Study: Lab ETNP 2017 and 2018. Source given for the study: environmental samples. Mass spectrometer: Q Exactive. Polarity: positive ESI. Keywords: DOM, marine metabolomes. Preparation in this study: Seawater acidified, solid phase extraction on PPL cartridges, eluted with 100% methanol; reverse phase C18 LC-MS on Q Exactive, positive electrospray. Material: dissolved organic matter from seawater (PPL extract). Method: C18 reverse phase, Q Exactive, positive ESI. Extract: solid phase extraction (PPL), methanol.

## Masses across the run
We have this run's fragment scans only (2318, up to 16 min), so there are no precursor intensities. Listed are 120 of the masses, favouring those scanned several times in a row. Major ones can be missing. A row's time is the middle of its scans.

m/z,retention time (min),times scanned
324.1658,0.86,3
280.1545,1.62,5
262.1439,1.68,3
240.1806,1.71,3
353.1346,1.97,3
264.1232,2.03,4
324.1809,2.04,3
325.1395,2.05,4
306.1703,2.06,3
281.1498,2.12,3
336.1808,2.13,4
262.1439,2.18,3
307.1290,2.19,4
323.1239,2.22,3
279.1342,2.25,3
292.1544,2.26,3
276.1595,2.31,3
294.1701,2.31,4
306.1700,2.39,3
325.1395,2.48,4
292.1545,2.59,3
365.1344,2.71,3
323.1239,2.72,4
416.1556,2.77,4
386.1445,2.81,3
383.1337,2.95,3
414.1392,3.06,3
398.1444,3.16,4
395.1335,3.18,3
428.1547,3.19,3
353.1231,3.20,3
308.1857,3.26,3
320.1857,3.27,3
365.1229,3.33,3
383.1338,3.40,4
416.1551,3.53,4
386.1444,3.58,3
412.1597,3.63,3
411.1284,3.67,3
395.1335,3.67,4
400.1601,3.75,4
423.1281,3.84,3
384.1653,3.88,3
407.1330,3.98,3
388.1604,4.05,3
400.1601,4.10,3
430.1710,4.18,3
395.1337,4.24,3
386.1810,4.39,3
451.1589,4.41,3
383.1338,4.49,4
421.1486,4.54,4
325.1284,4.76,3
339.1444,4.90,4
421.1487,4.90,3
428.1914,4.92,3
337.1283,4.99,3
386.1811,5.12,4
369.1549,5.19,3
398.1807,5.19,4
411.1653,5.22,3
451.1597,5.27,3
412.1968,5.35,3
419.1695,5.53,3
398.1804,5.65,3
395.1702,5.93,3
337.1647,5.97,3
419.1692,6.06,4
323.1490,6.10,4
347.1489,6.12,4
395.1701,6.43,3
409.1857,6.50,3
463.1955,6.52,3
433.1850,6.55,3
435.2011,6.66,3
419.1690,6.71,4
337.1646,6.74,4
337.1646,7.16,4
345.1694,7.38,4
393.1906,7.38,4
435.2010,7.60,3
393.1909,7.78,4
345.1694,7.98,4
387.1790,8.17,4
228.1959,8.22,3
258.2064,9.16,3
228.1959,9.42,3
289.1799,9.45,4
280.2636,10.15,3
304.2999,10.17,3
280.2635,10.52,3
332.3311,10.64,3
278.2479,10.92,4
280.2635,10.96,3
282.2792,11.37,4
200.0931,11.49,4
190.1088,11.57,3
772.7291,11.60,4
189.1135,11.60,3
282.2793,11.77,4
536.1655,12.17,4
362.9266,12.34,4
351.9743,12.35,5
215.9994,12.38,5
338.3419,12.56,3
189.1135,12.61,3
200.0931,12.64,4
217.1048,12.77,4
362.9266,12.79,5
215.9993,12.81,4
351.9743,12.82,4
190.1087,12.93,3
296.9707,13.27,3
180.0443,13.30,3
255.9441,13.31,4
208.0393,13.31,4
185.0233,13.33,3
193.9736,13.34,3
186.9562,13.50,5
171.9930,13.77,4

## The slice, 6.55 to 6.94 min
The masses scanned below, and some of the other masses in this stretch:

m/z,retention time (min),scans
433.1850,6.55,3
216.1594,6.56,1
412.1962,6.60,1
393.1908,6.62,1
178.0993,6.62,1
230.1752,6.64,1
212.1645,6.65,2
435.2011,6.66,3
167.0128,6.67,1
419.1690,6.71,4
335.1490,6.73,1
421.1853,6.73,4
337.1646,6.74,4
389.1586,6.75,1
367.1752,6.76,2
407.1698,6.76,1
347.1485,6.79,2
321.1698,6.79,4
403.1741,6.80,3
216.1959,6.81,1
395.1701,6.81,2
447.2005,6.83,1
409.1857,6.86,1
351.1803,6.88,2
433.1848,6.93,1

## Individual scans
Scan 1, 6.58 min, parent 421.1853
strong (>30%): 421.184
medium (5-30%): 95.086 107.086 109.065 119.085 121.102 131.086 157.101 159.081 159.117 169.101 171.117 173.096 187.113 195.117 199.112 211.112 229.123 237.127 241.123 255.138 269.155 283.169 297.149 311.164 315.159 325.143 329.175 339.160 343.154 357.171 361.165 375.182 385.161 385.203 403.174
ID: Ion C22H29O8+, likely [M+H]+ of C22H28O8; structure open. Confidence 0.86.
Chance of each structure for C22H28O8 [M+H]+: 0.10 CC1CC12C(=O)C1=C(C(=O)C2O)C2(C)CCCC(C)(CC(=O)O)C2C(O)C1OC=O; 0.90 something else
Assigned peaks: 95.086 = C7H11+; 107.086 = C8H11+; 109.065 = C7H9O+; 119.085 = C9H11+; 121.102 = C9H13+; 131.086 = C10H11+; 157.101 = C12H13+; 159.081 = C11H11O+; 159.117 = C12H15+; 169.101 = C13H13+; 171.117 = C13H15+; 173.096 = C12H13O+; 187.113 = C13H15O+; 195.117 = C15H15+; 199.112 = C14H15O+; 211.112 = C15H15O+; 229.123 = C15H17O2+; 237.127 = C17H17O+; 241.123 = C16H17O2+; 255.138 = C17H19O2+; 283.169 = C19H23O2+; 297.149 = C19H21O3+; 311.164 = C20H23O3+; 315.159 = C19H23O4+; 325.143 = C20H21O4+; 329.175 = C20H25O4+; 339.160 = C21H23O4+; 343.154 = C20H23O5+; 357.171 = C21H25O5+; 361.165 = C20H25O6+; 403.174 = C22H27O7+; 421.184 = C22H29O8+ precursor

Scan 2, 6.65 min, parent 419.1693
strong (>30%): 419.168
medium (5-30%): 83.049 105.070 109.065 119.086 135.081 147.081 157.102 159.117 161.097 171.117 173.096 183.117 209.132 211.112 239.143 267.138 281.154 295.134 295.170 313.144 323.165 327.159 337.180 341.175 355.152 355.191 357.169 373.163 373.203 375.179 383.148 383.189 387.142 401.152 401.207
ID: Ion formula C22H27O8+; adduct and structure open. Confidence 0.93.
Assigned peaks: 83.049 = C5H7O+; 105.070 = C8H9+; 109.065 = C7H9O+; 119.086 = C9H11+; 135.081 = C9H11O+; 147.081 = C10H11O+; 157.102 = C12H13+; 159.117 = C12H15+; 161.097 = C11H13O+; 171.117 = C13H15+; 173.096 = C12H13O+; 183.117 = C14H15+; 209.132 = C16H17+; 211.112 = C15H15O+; 239.143 = C17H19O+; 267.138 = C18H19O2+; 281.154 = C19H21O2+; 295.134 = C19H19O3+; 295.170 = C20H23O2+; 313.144 = C19H21O4+; 323.165 = C21H23O3+; 327.159 = C20H23O4+; 341.175 = C21H25O4+; 357.169 = C21H25O5+; 383.148 = C22H23O6+; 419.168 = C22H27O8+ precursor

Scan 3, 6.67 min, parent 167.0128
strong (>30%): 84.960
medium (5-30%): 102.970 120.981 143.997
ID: Reads as inorganic or metal-containing ion. Confidence 0.80.

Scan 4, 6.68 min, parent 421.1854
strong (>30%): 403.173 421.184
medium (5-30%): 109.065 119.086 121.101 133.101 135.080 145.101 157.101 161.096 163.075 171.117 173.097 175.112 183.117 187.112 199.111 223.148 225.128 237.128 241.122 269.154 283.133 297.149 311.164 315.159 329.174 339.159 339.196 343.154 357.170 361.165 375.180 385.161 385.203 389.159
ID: Ion C22H29O8+, likely [M+H]+ of C22H28O8; structure open. Confidence 0.86.
Chance of each structure for C22H28O8 [M+H]+: 0.10 CC1CC12C(=O)C1=C(C(=O)C2O)C2(C)CCCC(C)(CC(=O)O)C2C(O)C1OC=O; 0.90 something else
Assigned peaks: 109.065 = C7H9O+; 119.086 = C9H11+; 121.101 = C9H13+; 133.101 = C10H13+; 135.080 = C9H11O+; 145.101 = C11H13+; 157.101 = C12H13+; 161.096 = C11H13O+; 163.075 = C10H11O2+; 171.117 = C13H15+; 173.097 = C12H13O+; 175.112 = C12H15O+; 183.117 = C14H15+; 187.112 = C13H15O+; 199.111 = C14H15O+; 223.148 = C17H19+; 225.128 = C16H17O+; 237.128 = C17H17O+; 241.122 = C16H17O2+; 269.154 = C18H21O2+; 283.133 = C18H19O3+; 297.149 = C19H21O3+; 311.164 = C20H23O3+; 315.159 = C19H23O4+; 329.174 = C20H25O4+; 339.159 = C21H23O4+; 343.154 = C20H23O5+; 357.170 = C21H25O5+; 361.165 = C20H25O6+; 375.180 = C21H27O6+; 389.159 = C21H25O7+; 421.184 = C22H29O8+ precursor

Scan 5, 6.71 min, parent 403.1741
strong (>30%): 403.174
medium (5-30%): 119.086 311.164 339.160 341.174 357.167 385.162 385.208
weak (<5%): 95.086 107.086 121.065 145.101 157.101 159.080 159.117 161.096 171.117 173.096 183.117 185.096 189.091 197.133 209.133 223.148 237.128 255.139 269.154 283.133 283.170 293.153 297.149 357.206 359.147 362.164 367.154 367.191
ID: Ion formula C22H27O7+; adduct and structure open. This scan alone may not settle the call. Confidence 0.91.
Assigned peaks: 95.086 = C7H11+; 107.086 = C8H11+; 119.086 = C9H11+; 121.065 = C8H9O+; 145.101 = C11H13+; 157.101 = C12H13+; 159.080 = C11H11O+; 159.117 = C12H15+; 161.096 = C11H13O+; 171.117 = C13H15+; 173.096 = C12H13O+; 183.117 = C14H15+; 185.096 = C13H13O+; 189.091 = C12H13O2+; 197.133 = C15H17+; 209.133 = C16H17+; 223.148 = C17H19+; 237.128 = C17H17O+; 255.139 = C17H19O2+; 269.154 = C18H21O2+; 283.133 = C18H19O3+; 283.170 = C19H23O2+; 293.153 = C20H21O2+; 297.149 = C19H21O3+; 311.164 = C20H23O3+; 339.160 = C21H23O4+; 367.154 = C22H23O5+; 403.174 = C22H27O7+ precursor

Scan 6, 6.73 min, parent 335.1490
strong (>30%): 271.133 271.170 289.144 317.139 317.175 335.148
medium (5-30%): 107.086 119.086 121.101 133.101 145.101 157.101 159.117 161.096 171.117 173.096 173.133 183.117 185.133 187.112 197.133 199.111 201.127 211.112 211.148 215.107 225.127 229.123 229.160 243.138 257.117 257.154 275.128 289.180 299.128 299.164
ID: Ion C18H23O6+, likely [M+H]+ of C18H22O6; structure open. Confidence 0.74.
Assigned peaks: 107.086 = C8H11+; 119.086 = C9H11+; 121.101 = C9H13+; 133.101 = C10H13+; 145.101 = C11H13+; 157.101 = C12H13+; 159.117 = C12H15+; 161.096 = C11H13O+; 171.117 = C13H15+; 173.096 = C12H13O+; 173.133 = C13H17+; 183.117 = C14H15+; 185.133 = C14H17+; 187.112 = C13H15O+; 197.133 = C15H17+; 199.111 = C14H15O+; 201.127 = C14H17O+; 211.112 = C15H15O+; 211.148 = C16H19+; 215.107 = C14H15O2+; 225.127 = C16H17O+; 229.123 = C15H17O2+; 229.160 = C16H21O+; 243.138 = C16H19O2+; 257.117 = C16H17O3+; 257.154 = C17H21O2+; 271.133 = C17H19O3+; 275.128 = C16H19O4+; 289.144 = C17H21O4+; 299.128 = C18H19O4+; 317.139 = C18H21O5+; 335.148 = C18H23O6+ precursor

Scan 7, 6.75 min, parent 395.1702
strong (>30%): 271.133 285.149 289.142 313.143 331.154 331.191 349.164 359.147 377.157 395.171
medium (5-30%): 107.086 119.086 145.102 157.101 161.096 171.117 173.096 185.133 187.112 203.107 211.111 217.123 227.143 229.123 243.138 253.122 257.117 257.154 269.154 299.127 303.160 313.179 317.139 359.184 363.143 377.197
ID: Ion C20H27O8+, likely [M+H]+ of C20H26O8; structure open. Confidence 0.94.
Assigned peaks: 107.086 = C8H11+; 119.086 = C9H11+; 145.102 = C11H13+; 157.101 = C12H13+; 161.096 = C11H13O+; 171.117 = C13H15+; 173.096 = C12H13O+; 185.133 = C14H17+; 187.112 = C13H15O+; 203.107 = C13H15O2+; 211.111 = C15H15O+; 217.123 = C14H17O2+; 227.143 = C16H19O+; 229.123 = C15H17O2+; 243.138 = C16H19O2+; 253.122 = C17H17O2+; 257.117 = C16H17O3+; 257.154 = C17H21O2+; 269.154 = C18H21O2+; 271.133 = C17H19O3+; 285.149 = C18H21O3+; 299.127 = C18H19O4+; 303.160 = C18H23O4+; 313.143 = C19H21O4+; 317.139 = C18H21O5+; 331.154 = C19H23O5+; 349.164 = C19H25O6+; 363.143 = C19H23O7+; 395.171 = C20H27O8+ precursor

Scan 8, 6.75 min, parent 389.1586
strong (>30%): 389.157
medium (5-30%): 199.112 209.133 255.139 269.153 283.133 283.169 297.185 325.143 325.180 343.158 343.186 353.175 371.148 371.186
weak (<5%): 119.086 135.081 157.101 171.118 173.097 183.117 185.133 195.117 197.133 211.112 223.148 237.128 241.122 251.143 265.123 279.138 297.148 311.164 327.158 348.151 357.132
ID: Ion formula probably C19H26NaO7+. Confidence 0.74.
Assigned peaks: 119.086 = C9H11+; 135.081 = C9H11O+; 157.101 = C12H13+; 171.118 = C13H15+; 173.097 = C12H13O+; 183.117 = C14H15+; 185.133 = C14H17+; 195.117 = C15H15+; 197.133 = C15H17+; 199.112 = C14H15O+; 209.133 = C16H17+; 211.112 = C15H15O+; 223.148 = C17H19+; 237.128 = C17H17O+; 241.122 = C16H17O2+; 251.143 = C18H19O+; 265.123 = C18H17O2+; 269.153 = C18H21O2+; 283.133 = C18H19O3+; 297.148 = C19H21O3+; 357.132 = C18H22NaO6+; 371.148 = C19H24NaO6+; 389.157 = C19H26NaO7+ precursor

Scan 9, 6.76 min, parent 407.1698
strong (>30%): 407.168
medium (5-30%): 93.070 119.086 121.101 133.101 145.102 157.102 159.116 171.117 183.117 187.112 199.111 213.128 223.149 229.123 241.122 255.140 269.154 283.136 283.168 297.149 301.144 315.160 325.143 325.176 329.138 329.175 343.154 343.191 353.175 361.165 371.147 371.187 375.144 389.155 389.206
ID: Ion C21H27O8+, likely [M+H]+ of C21H26O8; structure open. Confidence 0.83.
Assigned peaks: 93.070 = C7H9+; 119.086 = C9H11+; 121.101 = C9H13+; 133.101 = C10H13+; 145.102 = C11H13+; 157.102 = C12H13+; 159.116 = C12H15+; 171.117 = C13H15+; 183.117 = C14H15+; 187.112 = C13H15O+; 199.111 = C14H15O+; 213.128 = C15H17O+; 223.149 = C17H19+; 229.123 = C15H17O2+; 241.122 = C16H17O2+; 269.154 = C18H21O2+; 297.149 = C19H21O3+; 301.144 = C18H21O4+; 315.160 = C19H23O4+; 325.143 = C20H21O4+; 329.138 = C19H21O5+; 329.175 = C20H25O4+; 343.154 = C20H23O5+; 361.165 = C20H25O6+; 375.144 = C20H23O7+; 407.168 = C21H27O8+ precursor

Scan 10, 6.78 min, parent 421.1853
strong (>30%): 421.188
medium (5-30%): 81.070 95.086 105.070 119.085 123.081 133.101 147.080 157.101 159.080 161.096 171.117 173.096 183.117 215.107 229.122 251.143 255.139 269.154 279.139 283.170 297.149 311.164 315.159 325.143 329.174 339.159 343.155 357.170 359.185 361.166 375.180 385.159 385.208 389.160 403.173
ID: Ion C22H29O8+, likely [M+H]+ of C22H28O8; structure open. Confidence 0.85.
Chance of each structure for C22H28O8 [M+H]+: 0.10 CC1CC12C(=O)C1=C(C(=O)C2O)C2(C)CCCC(C)(CC(=O)O)C2C(O)C1OC=O; 0.90 something else
Assigned peaks: 81.070 = C6H9+; 95.086 = C7H11+; 105.070 = C8H9+; 119.085 = C9H11+; 123.081 = C8H11O+; 133.101 = C10H13+; 147.080 = C10H11O+; 157.101 = C12H13+; 159.080 = C11H11O+; 161.096 = C11H13O+; 171.117 = C13H15+; 173.096 = C12H13O+; 183.117 = C14H15+; 215.107 = C14H15O2+; 229.122 = C15H17O2+; 251.143 = C18H19O+; 255.139 = C17H19O2+; 269.154 = C18H21O2+; 279.139 = C19H19O2+; 283.170 = C19H23O2+; 297.149 = C19H21O3+; 311.164 = C20H23O3+; 315.159 = C19H23O4+; 325.143 = C20H21O4+; 329.174 = C20H25O4+; 339.159 = C21H23O4+; 343.155 = C20H23O5+; 357.170 = C21H25O5+; 359.185 = C21H27O5+; 361.166 = C20H25O6+; 375.180 = C21H27O6+; 389.160 = C21H25O7+; 421.188 = C22H29O8+ precursor

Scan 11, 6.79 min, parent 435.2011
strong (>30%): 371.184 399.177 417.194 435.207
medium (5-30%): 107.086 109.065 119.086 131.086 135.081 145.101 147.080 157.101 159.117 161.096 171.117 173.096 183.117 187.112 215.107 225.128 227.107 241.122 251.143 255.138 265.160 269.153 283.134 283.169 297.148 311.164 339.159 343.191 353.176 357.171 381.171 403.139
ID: Ion formula probably C23H31O8+. Confidence 0.60.
Assigned peaks: 107.086 = C8H11+; 109.065 = C7H9O+; 119.086 = C9H11+; 131.086 = C10H11+; 135.081 = C9H11O+; 145.101 = C11H13+; 147.080 = C10H11O+; 157.101 = C12H13+; 159.117 = C12H15+; 161.096 = C11H13O+; 171.117 = C13H15+; 173.096 = C12H13O+; 183.117 = C14H15+; 187.112 = C13H15O+; 215.107 = C14H15O2+; 225.128 = C16H17O+; 227.107 = C15H15O2+; 241.122 = C16H17O2+; 251.143 = C18H19O+; 255.138 = C17H19O2+; 265.160 = C19H21O+; 269.153 = C18H21O2+; 283.134 = C18H19O3+; 283.169 = C19H23O2+; 297.148 = C19H21O3+; 311.164 = C20H23O3+; 339.159 = C21H23O4+; 343.191 = C21H27O4+; 353.176 = C22H25O4+; 357.171 = C21H25O5+; 371.184 = C22H27O5+; 381.171 = C23H25O5+; 435.207 = C23H31O8+ precursor

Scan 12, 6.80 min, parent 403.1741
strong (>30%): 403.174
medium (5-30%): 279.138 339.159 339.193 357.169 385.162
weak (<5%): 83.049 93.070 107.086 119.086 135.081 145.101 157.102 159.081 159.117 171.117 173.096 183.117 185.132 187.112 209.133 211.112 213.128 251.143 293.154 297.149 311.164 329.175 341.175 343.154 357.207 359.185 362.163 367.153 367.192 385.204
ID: Ion formula probably C22H27O7+. This scan alone may not settle the call. Confidence 0.89.
Assigned peaks: 83.049 = C5H7O+; 93.070 = C7H9+; 107.086 = C8H11+; 119.086 = C9H11+; 135.081 = C9H11O+; 145.101 = C11H13+; 157.102 = C12H13+; 159.081 = C11H11O+; 159.117 = C12H15+; 171.117 = C13H15+; 173.096 = C12H13O+; 183.117 = C14H15+; 185.132 = C14H17+; 187.112 = C13H15O+; 209.133 = C16H17+; 211.112 = C15H15O+; 213.128 = C15H17O+; 251.143 = C18H19O+; 279.138 = C19H19O2+; 293.154 = C20H21O2+; 297.149 = C19H21O3+; 311.164 = C20H23O3+; 329.175 = C20H25O4+; 339.159 = C21H23O4+; 341.175 = C21H25O4+; 343.154 = C20H23O5+; 357.169 = C21H25O5+; 359.185 = C21H27O5+; 403.174 = C22H27O7+ precursor

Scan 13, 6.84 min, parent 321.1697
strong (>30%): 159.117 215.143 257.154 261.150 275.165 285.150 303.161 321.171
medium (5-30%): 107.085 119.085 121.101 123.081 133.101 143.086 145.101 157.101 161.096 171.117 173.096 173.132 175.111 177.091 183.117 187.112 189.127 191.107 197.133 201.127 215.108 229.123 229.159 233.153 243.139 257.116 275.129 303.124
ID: Ion C18H25O5+, likely [M+H]+ of C18H24O5; structure open. Confidence 0.90.
Assigned peaks: 107.085 = C8H11+; 119.085 = C9H11+; 121.101 = C9H13+; 123.081 = C8H11O+; 133.101 = C10H13+; 143.086 = C11H11+; 145.101 = C11H13+; 157.101 = C12H13+; 159.117 = C12H15+; 161.096 = C11H13O+; 171.117 = C13H15+; 173.096 = C12H13O+; 173.132 = C13H17+; 175.111 = C12H15O+; 177.091 = C11H13O2+; 183.117 = C14H15+; 187.112 = C13H15O+; 189.127 = C13H17O+; 191.107 = C12H15O2+; 197.133 = C15H17+; 201.127 = C14H17O+; 215.143 = C15H19O+; 229.123 = C15H17O2+; 229.159 = C16H21O+; 233.153 = C15H21O2+; 243.139 = C16H19O2+; 257.154 = C17H21O2+; 261.150 = C16H21O3+; 275.165 = C17H23O3+; 285.150 = C18H21O3+; 321.171 = C18H25O5+ precursor

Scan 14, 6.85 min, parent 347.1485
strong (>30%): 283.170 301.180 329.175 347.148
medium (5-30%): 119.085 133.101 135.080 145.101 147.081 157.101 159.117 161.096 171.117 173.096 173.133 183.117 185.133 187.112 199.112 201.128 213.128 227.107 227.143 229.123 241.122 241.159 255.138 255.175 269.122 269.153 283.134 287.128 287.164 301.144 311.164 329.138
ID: Ion C19H23O6+, likely [M+H]+ of C19H22O6; structure open. Confidence 0.92.
Assigned peaks: 119.085 = C9H11+; 133.101 = C10H13+; 135.080 = C9H11O+; 145.101 = C11H13+; 147.081 = C10H11O+; 157.101 = C12H13+; 159.117 = C12H15+; 161.096 = C11H13O+; 171.117 = C13H15+; 173.096 = C12H13O+; 173.133 = C13H17+; 183.117 = C14H15+; 185.133 = C14H17+; 187.112 = C13H15O+; 199.112 = C14H15O+; 201.128 = C14H17O+; 213.128 = C15H17O+; 227.107 = C15H15O2+; 227.143 = C16H19O+; 229.123 = C15H17O2+; 241.122 = C16H17O2+; 241.159 = C17H21O+; 255.138 = C17H19O2+; 283.134 = C18H19O3+; 287.128 = C17H19O4+; 301.144 = C18H21O4+; 329.138 = C19H21O5+; 347.148 = C19H23O6+ precursor

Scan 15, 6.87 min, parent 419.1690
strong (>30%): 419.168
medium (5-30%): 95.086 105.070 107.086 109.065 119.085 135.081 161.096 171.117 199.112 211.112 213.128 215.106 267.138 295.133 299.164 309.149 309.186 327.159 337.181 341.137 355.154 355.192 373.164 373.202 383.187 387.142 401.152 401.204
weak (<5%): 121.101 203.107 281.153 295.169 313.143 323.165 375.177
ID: Ion formula probably C22H27O8+. This scan alone may not settle the call. Confidence 0.78.
Assigned peaks: 95.086 = C7H11+; 105.070 = C8H9+; 107.086 = C8H11+; 109.065 = C7H9O+; 119.085 = C9H11+; 121.101 = C9H13+; 135.081 = C9H11O+; 161.096 = C11H13O+; 171.117 = C13H15+; 199.112 = C14H15O+; 203.107 = C13H15O2+; 211.112 = C15H15O+; 213.128 = C15H17O+; 215.106 = C14H15O2+; 267.138 = C18H19O2+; 281.153 = C19H21O2+; 295.133 = C19H19O3+; 295.169 = C20H23O2+; 299.164 = C19H23O3+; 309.149 = C20H21O3+; 313.143 = C19H21O4+; 323.165 = C21H23O3+; 327.159 = C20H23O4+; 355.154 = C21H23O5+; 373.164 = C21H25O6+; 419.168 = C22H27O8+ precursor

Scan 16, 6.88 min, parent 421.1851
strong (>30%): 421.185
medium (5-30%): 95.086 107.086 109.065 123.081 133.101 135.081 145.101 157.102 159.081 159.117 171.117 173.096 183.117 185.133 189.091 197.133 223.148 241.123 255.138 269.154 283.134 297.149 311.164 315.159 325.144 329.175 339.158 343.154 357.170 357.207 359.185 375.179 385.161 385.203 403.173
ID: Ion C22H29O8+, likely [M+H]+ of C22H28O8; structure open. Confidence 0.85.
Chance of each structure for C22H28O8 [M+H]+: 0.10 CC1CC12C(=O)C1=C(C(=O)C2O)C2(C)CCCC(C)(CC(=O)O)C2C(O)C1OC=O; 0.90 something else
Assigned peaks: 95.086 = C7H11+; 107.086 = C8H11+; 109.065 = C7H9O+; 123.081 = C8H11O+; 133.101 = C10H13+; 135.081 = C9H11O+; 145.101 = C11H13+; 157.102 = C12H13+; 159.081 = C11H11O+; 159.117 = C12H15+; 171.117 = C13H15+; 173.096 = C12H13O+; 183.117 = C14H15+; 185.133 = C14H17+; 189.091 = C12H13O2+; 197.133 = C15H17+; 223.148 = C17H19+; 241.123 = C16H17O2+; 255.138 = C17H19O2+; 269.154 = C18H21O2+; 283.134 = C18H19O3+; 297.149 = C19H21O3+; 311.164 = C20H23O3+; 315.159 = C19H23O4+; 325.144 = C20H21O4+; 329.175 = C20H25O4+; 343.154 = C20H23O5+; 357.170 = C21H25O5+; 359.185 = C21H27O5+; 421.185 = C22H29O8+ precursor

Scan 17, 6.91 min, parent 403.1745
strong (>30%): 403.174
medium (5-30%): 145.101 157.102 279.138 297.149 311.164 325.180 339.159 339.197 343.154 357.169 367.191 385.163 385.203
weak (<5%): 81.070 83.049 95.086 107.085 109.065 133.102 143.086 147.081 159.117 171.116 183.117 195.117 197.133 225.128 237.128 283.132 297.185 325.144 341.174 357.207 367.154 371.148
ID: Ion formula C22H27O7+; adduct and structure open. This scan alone may not settle the call. Confidence 0.96.
Assigned peaks: 81.070 = C6H9+; 83.049 = C5H7O+; 95.086 = C7H11+; 107.085 = C8H11+; 109.065 = C7H9O+; 133.102 = C10H13+; 143.086 = C11H11+; 145.101 = C11H13+; 147.081 = C10H11O+; 157.102 = C12H13+; 159.117 = C12H15+; 171.116 = C13H15+; 183.117 = C14H15+; 195.117 = C15H15+; 197.133 = C15H17+; 225.128 = C16H17O+; 237.128 = C17H17O+; 279.138 = C19H19O2+; 297.149 = C19H21O3+; 297.185 = C20H25O2+; 311.164 = C20H23O3+; 325.144 = C20H21O4+; 325.180 = C21H25O3+; 339.159 = C21H23O4+; 341.174 = C21H25O4+; 343.154 = C20H23O5+; 357.169 = C21H25O5+; 367.154 = C22H23O5+; 371.148 = C21H23O6+; 403.174 = C22H27O7+ precursor

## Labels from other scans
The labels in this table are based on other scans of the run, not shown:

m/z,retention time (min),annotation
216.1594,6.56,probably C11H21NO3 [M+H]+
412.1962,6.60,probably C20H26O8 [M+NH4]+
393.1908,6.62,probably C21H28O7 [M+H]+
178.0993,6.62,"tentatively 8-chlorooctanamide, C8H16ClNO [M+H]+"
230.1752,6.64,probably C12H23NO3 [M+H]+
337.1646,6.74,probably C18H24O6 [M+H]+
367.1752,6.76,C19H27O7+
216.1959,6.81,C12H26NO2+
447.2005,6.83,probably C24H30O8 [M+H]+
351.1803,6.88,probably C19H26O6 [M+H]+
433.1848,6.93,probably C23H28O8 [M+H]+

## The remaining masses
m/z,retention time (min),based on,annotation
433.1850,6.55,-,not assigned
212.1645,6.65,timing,probably [M+H-H2O]+ of the molecule that gives 230.1752 (C12H23NO3)
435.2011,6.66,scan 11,tentatively C23H31O8+
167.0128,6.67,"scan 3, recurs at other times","probably an inorganic or metal-containing ion (perhaps background, or a peak's tail)"
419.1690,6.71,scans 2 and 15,C22H27O8+
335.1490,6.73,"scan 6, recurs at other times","probably C18H22O6 [M+H]+ (perhaps background, or a peak's tail)"
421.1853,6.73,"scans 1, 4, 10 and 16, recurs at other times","probably C22H28O8 [M+H]+ (perhaps background, or a peak's tail)"
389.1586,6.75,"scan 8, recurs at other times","tentatively C19H26NaO7+ (perhaps background, or a peak's tail)"
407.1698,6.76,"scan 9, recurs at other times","probably C21H26O8 [M+H]+ (perhaps background, or a peak's tail)"
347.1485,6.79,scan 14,probably C19H22O6 [M+H]+
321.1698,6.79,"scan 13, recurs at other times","probably C18H24O5 [M+H]+ (perhaps background, or a peak's tail)"
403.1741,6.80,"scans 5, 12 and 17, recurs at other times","probably C22H27O7+ (perhaps background, or a peak's tail)"
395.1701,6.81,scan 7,probably C20H26O8 [M+H]+
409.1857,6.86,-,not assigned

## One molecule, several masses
- At 6.64 min, 2 masses probably come from one molecule, C12H23NO3: 230.1752 [M+H]+ and 212.1645 [M+H-H2O]+.